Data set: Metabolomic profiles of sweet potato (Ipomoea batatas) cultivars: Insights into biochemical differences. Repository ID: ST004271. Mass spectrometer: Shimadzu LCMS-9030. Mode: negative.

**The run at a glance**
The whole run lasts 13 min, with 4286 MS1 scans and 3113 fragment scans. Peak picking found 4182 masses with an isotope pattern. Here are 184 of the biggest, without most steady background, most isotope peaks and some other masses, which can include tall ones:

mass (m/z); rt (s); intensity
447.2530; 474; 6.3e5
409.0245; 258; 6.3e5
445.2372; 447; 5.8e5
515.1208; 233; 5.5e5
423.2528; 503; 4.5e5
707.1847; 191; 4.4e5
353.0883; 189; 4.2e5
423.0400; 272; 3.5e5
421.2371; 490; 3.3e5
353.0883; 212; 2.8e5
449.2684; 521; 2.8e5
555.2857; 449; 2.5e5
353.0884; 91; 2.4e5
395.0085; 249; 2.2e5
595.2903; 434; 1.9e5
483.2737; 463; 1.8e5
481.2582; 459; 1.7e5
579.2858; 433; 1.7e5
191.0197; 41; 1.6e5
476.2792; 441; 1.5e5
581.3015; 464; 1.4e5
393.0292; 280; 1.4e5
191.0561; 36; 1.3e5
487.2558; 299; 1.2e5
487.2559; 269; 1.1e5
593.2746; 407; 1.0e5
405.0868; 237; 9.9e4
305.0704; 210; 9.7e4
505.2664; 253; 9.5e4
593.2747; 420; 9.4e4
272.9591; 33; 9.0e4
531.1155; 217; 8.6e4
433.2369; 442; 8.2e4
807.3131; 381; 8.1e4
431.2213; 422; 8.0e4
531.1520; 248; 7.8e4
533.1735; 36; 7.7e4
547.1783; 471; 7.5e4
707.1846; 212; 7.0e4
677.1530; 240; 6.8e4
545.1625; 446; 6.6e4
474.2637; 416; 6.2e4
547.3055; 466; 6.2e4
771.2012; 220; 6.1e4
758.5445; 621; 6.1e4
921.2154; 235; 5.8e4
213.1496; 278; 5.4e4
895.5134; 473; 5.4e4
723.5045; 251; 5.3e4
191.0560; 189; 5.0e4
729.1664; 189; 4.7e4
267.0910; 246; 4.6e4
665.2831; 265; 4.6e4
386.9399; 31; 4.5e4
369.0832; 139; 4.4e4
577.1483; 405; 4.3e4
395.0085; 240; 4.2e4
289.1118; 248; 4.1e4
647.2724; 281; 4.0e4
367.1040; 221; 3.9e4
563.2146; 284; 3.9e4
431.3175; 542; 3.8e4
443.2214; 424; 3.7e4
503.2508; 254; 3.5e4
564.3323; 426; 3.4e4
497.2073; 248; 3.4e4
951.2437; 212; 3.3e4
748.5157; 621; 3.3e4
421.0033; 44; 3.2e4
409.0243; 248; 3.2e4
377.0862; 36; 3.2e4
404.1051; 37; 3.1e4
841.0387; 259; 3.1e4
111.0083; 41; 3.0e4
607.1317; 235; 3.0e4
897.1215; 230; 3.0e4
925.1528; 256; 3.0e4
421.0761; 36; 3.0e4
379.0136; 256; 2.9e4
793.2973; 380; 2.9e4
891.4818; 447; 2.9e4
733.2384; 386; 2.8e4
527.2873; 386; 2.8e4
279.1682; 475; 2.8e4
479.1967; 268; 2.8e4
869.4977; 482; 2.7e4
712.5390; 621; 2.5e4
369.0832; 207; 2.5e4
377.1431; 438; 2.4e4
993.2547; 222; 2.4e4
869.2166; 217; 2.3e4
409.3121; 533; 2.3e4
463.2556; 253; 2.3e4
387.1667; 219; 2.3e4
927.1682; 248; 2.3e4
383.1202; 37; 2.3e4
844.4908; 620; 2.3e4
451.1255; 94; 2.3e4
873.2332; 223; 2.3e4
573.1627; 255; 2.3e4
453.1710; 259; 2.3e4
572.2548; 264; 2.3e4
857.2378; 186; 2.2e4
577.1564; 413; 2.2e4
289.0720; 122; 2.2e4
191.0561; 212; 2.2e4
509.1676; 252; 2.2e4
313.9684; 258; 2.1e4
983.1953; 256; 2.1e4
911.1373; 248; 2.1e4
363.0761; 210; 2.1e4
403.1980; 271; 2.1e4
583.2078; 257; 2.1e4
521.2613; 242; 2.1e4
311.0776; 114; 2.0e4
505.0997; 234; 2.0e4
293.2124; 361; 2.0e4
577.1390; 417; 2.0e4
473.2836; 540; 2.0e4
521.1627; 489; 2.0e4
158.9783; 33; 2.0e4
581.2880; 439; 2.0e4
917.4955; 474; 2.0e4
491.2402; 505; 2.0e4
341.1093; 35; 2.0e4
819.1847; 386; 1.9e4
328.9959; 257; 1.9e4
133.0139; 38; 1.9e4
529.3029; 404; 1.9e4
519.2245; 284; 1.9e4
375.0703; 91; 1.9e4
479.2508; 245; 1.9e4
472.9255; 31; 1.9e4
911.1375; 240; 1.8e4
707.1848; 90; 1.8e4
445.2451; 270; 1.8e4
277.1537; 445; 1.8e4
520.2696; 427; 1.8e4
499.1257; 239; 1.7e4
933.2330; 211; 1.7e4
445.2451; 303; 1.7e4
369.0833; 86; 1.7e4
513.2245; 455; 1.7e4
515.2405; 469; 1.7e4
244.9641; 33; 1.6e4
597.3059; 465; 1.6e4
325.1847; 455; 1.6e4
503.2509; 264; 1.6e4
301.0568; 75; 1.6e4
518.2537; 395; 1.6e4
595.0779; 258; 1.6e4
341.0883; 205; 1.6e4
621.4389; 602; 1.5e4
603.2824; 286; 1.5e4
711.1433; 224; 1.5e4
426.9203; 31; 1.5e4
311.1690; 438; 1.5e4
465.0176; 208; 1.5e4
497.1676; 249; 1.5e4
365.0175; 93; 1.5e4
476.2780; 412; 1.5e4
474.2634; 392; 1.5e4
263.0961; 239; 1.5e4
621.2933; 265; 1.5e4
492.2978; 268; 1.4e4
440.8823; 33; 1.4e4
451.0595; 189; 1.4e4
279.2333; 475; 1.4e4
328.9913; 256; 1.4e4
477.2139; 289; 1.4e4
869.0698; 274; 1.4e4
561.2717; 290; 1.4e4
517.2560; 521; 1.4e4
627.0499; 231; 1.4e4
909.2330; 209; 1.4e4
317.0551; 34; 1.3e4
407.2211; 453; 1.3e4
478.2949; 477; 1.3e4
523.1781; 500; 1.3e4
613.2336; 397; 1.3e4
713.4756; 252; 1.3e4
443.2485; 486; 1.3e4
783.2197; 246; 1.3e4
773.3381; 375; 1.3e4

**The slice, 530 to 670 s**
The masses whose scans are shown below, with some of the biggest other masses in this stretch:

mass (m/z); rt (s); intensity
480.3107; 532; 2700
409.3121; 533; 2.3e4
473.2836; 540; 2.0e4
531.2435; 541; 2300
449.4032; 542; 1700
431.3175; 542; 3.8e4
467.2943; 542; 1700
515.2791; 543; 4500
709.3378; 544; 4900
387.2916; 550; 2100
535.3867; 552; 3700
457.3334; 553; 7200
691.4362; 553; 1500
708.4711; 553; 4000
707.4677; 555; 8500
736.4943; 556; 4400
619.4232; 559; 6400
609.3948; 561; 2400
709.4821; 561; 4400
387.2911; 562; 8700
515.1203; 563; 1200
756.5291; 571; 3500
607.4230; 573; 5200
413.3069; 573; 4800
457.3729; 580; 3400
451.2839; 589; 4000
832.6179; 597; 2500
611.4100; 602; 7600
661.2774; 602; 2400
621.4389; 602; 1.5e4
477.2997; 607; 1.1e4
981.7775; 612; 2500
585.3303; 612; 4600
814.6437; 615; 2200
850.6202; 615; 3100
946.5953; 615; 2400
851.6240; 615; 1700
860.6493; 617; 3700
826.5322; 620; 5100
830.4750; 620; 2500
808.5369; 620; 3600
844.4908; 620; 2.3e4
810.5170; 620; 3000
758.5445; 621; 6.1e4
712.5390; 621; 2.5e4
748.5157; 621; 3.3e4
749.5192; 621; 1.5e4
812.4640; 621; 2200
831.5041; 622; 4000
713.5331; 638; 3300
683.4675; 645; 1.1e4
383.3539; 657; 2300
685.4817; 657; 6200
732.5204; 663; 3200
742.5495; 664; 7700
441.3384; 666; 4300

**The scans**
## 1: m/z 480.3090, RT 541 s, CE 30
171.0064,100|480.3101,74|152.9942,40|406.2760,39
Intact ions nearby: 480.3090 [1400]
Ion formula C23H47NO7P-; adduct and structure open. Class: Glycerophospholipids. This scan alone may not settle the call.
Peak formulas, by exact mass: m/z 171.0064 C3H8O6P- | m/z 480.3101 C23H47NO7P- (precursor)

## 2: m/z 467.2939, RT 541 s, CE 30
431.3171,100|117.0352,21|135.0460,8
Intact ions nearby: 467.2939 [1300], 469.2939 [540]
Likely formula C27H44O4 ([M+Cl]-, ion C27H44ClO4-). Another ion of the same compound would help confirm this.
Peak formulas, by exact mass: m/z 117.0352 C8H5O- | m/z 431.3171 C27H43O4- (loss of HCl)

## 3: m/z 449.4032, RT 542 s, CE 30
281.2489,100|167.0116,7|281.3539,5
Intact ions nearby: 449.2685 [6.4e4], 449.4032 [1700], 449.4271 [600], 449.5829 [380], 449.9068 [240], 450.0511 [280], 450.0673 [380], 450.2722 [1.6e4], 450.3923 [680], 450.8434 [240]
Ranked ion formulas (unconfirmed): C29H53O3-, score 0.33. The spectrum may be mixed.

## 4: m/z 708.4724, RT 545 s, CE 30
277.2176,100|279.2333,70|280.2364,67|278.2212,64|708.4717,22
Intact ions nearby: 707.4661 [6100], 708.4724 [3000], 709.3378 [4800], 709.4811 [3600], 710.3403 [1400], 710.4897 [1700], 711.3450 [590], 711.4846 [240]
Likely CCC=CCC=CCC=CCCCCCCCC(=O)OC(COC(=O)CCCCCCCC=CCC=CCCCCC)COP(=O)(O)OC or a close isomer (C40H69O8P, [M-H]-). Class: Glycerophospholipids. The selected precursor is its M+1 isotope peak.

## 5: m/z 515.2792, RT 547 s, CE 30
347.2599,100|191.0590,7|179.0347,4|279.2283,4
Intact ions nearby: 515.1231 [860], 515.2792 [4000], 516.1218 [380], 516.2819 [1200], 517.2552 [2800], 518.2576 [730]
Ranked ion formulas (unconfirmed): C28H39N2O7-, score 0.08.

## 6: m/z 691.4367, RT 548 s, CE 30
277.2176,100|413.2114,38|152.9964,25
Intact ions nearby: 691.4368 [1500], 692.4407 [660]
Ion formula C39H64O8P-; adduct and structure open. Class: Glycerophospholipids.
Peak formulas, by exact mass: m/z 152.9964 C3H6O5P- | m/z 277.2176 C18H29O2- | m/z 413.2114 C21H34O6P-

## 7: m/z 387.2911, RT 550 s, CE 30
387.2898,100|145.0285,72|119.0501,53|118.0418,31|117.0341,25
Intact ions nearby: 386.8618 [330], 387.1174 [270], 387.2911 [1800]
Likely Hexadecyl 3-(4-hydroxyphenyl)prop-2-enoate, CCCCCCCCCCCCCCCCOC(=O)C=Cc1ccc(O)cc1 or a close isomer (C25H40O3, [M-H]-). Class: Cinnamic acids and derivatives.
Peak formulas, by exact mass: m/z 117.0341 C8H5O- | m/z 118.0418 C8H6O-• | m/z 119.0501 C8H7O- | m/z 145.0285 C9H5O2- | m/z 387.2898 C25H39O3- (precursor)

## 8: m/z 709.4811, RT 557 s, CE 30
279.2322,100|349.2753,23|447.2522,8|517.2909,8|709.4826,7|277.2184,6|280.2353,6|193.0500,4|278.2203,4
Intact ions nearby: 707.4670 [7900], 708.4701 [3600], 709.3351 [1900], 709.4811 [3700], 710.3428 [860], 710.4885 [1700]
Likely formula C40H71O8P ([M-H]-, ion C40H70O8P-). Class: Glycerophospholipids.
Peak formulas, by exact mass: m/z 193.0500 C10H9O4- | m/z 277.2184 C18H29O2- | m/z 279.2322 C18H31O2- | m/z 349.2753 C22H37O3- | m/z 447.2522 C22H40O7P- | m/z 517.2909 C26H46O8P- | m/z 709.4826 C40H70O8P- (precursor)

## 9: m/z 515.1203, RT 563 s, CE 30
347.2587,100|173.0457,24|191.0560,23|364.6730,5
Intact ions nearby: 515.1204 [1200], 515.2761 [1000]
Ion formula C25H23O12-; adduct and structure open. Much of the strong signal is not assigned to this ion.

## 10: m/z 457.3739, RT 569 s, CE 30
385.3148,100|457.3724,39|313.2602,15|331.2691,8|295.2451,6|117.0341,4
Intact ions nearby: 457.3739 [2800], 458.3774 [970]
Ranked ion formulas (unconfirmed): C27H53O3S-, score 0.09.

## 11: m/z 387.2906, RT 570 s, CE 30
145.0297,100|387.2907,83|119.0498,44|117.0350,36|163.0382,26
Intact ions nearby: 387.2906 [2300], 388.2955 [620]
Likely Hexadecyl 3-(4-hydroxyphenyl)prop-2-enoate, CCCCCCCCCCCCCCCCOC(=O)C=Cc1ccc(O)cc1 or a close isomer (C25H40O3, [M-H]-). Class: Cinnamic acids and derivatives.
Peak formulas, by exact mass: m/z 117.0350 C8H5O- | m/z 119.0498 C8H7O- | m/z 145.0297 C9H5O2- | m/z 387.2907 C25H39O3- (precursor)

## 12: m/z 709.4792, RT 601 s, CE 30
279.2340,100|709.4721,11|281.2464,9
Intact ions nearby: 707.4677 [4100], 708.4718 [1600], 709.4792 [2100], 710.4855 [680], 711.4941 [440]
Likely formula C40H71O8P ([M-H]-, ion C40H70O8P-). Class: Glycerophospholipids.
Possible structures for C40H71O8P [M-H]- (probability): CCC=CCC=CCC=CCCCCCCCC(=O)OC(COC(=O)CCCCCCCC=CCCCCCCCC)COP(=O)(O)OC, p=0.25 | CCC=CCC=CCC=CCCCCCCCCCC(=O)OC(COC(=O)CCCCCCCC=CCCCCCC)COP(=O)(O)OC, p=0.07 | CCCCC=CCC=CCCCCCCCC(=O)OCC(COP(=O)(O)OCC)OC(=O)CCCCCCCC=CCC=CCCCCC, p=0.06 | CCCC=CCC=CCCCCCCCC(=O)OCC(COP(=O)(O)OCCC)OC(=O)CCCCCCCC=CCC=CCCCCC, p=0.04 | not listed, p=0.58
Peak formulas, by exact mass: m/z 279.2340 C18H31O2- | m/z 709.4721 C40H70O8P- (precursor)

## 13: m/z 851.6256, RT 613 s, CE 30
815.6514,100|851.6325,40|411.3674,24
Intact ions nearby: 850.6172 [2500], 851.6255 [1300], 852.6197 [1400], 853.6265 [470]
Probably HexCer 40:1;O4, C46H89NO10, as [M+Cl]-. The selected precursor is its M+1 isotope peak.

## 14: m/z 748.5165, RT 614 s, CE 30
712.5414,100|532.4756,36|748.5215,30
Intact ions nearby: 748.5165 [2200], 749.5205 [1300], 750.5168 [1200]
Ion formula C40H75ClNO9-; adduct and structure open. Another ion of the same compound would help confirm this.

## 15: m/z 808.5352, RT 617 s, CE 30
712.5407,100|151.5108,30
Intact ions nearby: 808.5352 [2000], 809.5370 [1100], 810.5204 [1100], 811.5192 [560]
Ion formula probably C41H79NO12P-. This scan alone may not settle the call.

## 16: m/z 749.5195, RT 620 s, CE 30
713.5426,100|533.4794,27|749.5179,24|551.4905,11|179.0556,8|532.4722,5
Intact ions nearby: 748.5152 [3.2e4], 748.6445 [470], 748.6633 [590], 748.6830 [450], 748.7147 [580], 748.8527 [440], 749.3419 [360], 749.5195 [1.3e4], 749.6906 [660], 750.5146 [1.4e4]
Probably HexCer 34:2;O3, C40H75NO9, as [M+Cl]-. The selected precursor is its M+1 isotope peak.

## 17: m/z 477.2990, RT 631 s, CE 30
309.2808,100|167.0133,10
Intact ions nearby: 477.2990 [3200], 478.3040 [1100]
Ion formula probably C29H42NaO4-. Another ion of the same compound would help confirm this.
Peak formulas, by exact mass: m/z 309.2808 C20H37O2-

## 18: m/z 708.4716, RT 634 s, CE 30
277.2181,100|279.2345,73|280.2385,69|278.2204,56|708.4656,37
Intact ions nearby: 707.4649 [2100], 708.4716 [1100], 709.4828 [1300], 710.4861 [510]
Ion formula C40H68O8P-; adduct and structure open. The selected precursor is its M+1 isotope peak.

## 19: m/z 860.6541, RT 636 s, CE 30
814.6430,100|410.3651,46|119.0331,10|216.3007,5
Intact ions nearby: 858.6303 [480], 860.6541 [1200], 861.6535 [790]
Ion formula C47H90NO12-; adduct and structure open. Class: Sphingolipids.
Peak formulas, by exact mass: m/z 410.3651 C25H48NO3- | m/z 814.6430 C46H88NO10- (loss of CH2O2)

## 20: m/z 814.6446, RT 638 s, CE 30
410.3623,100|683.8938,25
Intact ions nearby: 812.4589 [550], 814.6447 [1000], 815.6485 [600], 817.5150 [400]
Comes out with scan 19, and the two masses fit one molecule, C46H89NO10, as [M+HCOO]- there and [M-H]- here. Tentatively the lipid HexCer 40:1;O4 (C46H89NO10, [M-H]-). This scan alone may not settle the call.
Peak formulas, by exact mass: m/z 410.3623 C25H48NO3-

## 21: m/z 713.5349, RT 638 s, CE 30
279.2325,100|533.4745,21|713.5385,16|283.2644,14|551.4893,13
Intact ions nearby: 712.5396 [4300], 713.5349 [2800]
Ion formula probably C44H73O7-.
Peak formulas, by exact mass: m/z 279.2325 C18H31O2- | m/z 283.2644 C18H35O2- | m/z 533.4745 C38H61O- | m/z 713.5385 C44H73O7- (precursor)

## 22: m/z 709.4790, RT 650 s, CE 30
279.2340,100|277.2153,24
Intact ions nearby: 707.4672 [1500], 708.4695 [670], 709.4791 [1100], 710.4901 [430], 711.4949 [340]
Tentatively CCCCCC=CCC=CCCCCCCCC(=O)OCC(COP(=O)(O)OC)OC(=O)CCCCCCCC=CCC=CCCCCC or a related isomer (C40H71O8P, [M-H]-). This scan alone may not settle the call.
Possible structures for C40H71O8P [M-H]- (probability): CCCCCC=CCC=CCCCCCCCC(=O)OCC(COP(=O)(O)OC)OC(=O)CCCCCCCC=CCC=CCCCCC, p=0.06 | CCCCC=CCC=CCCCCCCCC(=O)OCC(COP(=O)(O)OCC)OC(=O)CCCCCCCC=CCC=CCCCCC, p=0.05 | not listed, p=0.89
Peak formulas, by exact mass: m/z 277.2153 C18H29O2- | m/z 279.2340 C18H31O2-

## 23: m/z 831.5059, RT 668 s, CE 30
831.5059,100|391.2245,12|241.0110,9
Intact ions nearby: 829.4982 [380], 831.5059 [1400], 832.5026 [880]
Likely formula C43H77O13P ([M-H]-, ion C43H76O13P-). Class: Glycerophospholipids.
Peak formulas, by exact mass: m/z 241.0110 C6H10O8P- | m/z 391.2245 C19H36O6P- | m/z 831.5059 C43H76O13P- (precursor)

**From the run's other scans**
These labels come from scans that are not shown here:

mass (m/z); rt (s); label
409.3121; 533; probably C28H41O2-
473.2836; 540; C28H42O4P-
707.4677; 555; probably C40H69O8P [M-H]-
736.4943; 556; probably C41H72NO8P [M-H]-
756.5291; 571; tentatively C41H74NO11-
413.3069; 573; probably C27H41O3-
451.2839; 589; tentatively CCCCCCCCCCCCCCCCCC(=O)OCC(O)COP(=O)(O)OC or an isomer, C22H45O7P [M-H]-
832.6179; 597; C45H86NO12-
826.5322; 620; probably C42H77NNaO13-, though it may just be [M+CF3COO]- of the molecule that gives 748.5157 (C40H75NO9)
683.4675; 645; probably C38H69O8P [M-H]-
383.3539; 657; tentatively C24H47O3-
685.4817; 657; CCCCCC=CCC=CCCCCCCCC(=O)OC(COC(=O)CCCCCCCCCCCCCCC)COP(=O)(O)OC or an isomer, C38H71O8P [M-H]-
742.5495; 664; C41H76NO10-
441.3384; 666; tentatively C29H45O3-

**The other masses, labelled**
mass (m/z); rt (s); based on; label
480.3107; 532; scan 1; probably C23H47NO7P-
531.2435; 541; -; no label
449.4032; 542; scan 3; no label
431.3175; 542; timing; probably [M-H]- of the molecule that gives 467.2943 (C27H44O4)
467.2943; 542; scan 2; probably C27H44O4 [M+Cl]-
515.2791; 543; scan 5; no label
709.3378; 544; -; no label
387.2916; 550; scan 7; likely Hexadecyl 3-(4-hydroxyphenyl)prop-2-enoate or an isomer, C25H40O3 [M-H]-
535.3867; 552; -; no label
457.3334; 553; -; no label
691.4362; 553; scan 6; C39H64O8P-
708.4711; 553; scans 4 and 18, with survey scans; probably an isotope peak of 707.4677
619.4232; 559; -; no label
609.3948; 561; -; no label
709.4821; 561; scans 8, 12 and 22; tentatively CCCCCC=CCC=CCCCCCCCC(=O)OCC(COP(=O)(O)OC)OC(=O)CCCCCCCC=CCC=CCCCCC or an isomer, C40H71O8P [M-H]-
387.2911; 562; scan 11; likely Hexadecyl 3-(4-hydroxyphenyl)prop-2-enoate or an isomer, C25H40O3 [M-H]-
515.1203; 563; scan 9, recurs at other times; probably C25H23O12- (the spectrum may be mixed) (perhaps background, or a peak's tail)
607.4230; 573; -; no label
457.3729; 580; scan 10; no label
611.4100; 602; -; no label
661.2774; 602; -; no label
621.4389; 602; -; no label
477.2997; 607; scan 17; tentatively C29H42NaO4-
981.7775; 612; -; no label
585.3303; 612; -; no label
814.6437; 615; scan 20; tentatively HexCer 40:1;O4, C46H89NO10 [M-H]-
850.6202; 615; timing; probably [M+Cl]- of the molecule that gives 814.6437 (tentatively HexCer 40:1;O4)
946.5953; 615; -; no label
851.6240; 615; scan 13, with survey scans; probably an isotope peak of 850.6202
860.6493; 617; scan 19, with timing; probably [M+HCOO]- of the molecule that gives 814.6437 (tentatively HexCer 40:1;O4)
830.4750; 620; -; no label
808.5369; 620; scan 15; tentatively C41H79NO12P-
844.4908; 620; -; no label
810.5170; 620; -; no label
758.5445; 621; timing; probably [M+HCOO]- of the molecule that gives 748.5157 (C40H75NO9)
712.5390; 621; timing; probably [M-H]- of the molecule that gives 748.5157 (C40H75NO9)
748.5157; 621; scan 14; probably C40H75ClNO9-, which with 712.5390 and 758.5445 fits [M+Cl]- of C40H75NO9
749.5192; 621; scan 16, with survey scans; probably an isotope peak of 748.5157
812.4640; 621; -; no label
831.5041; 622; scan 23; probably C43H77O13P [M-H]-
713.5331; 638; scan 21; tentatively C44H73O7-
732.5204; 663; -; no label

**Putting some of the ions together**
- At 542 s, 2 masses probably come from one molecule, C27H44O4: 467.2943 [M+Cl]- and 431.3175 [M-H]-.
- At 615 s, 3 masses probably come from one molecule, tentatively HexCer 40:1;O4 (C46H89NO10): 814.6437 [M-H]-, 860.6493 [M+HCOO]- and 850.6202 [M+Cl]-.
- At 621 s, 3 masses probably come from one molecule, C40H75NO9: 748.5157 [M+Cl]-, 712.5390 [M-H]- and 758.5445 [M+HCOO]-.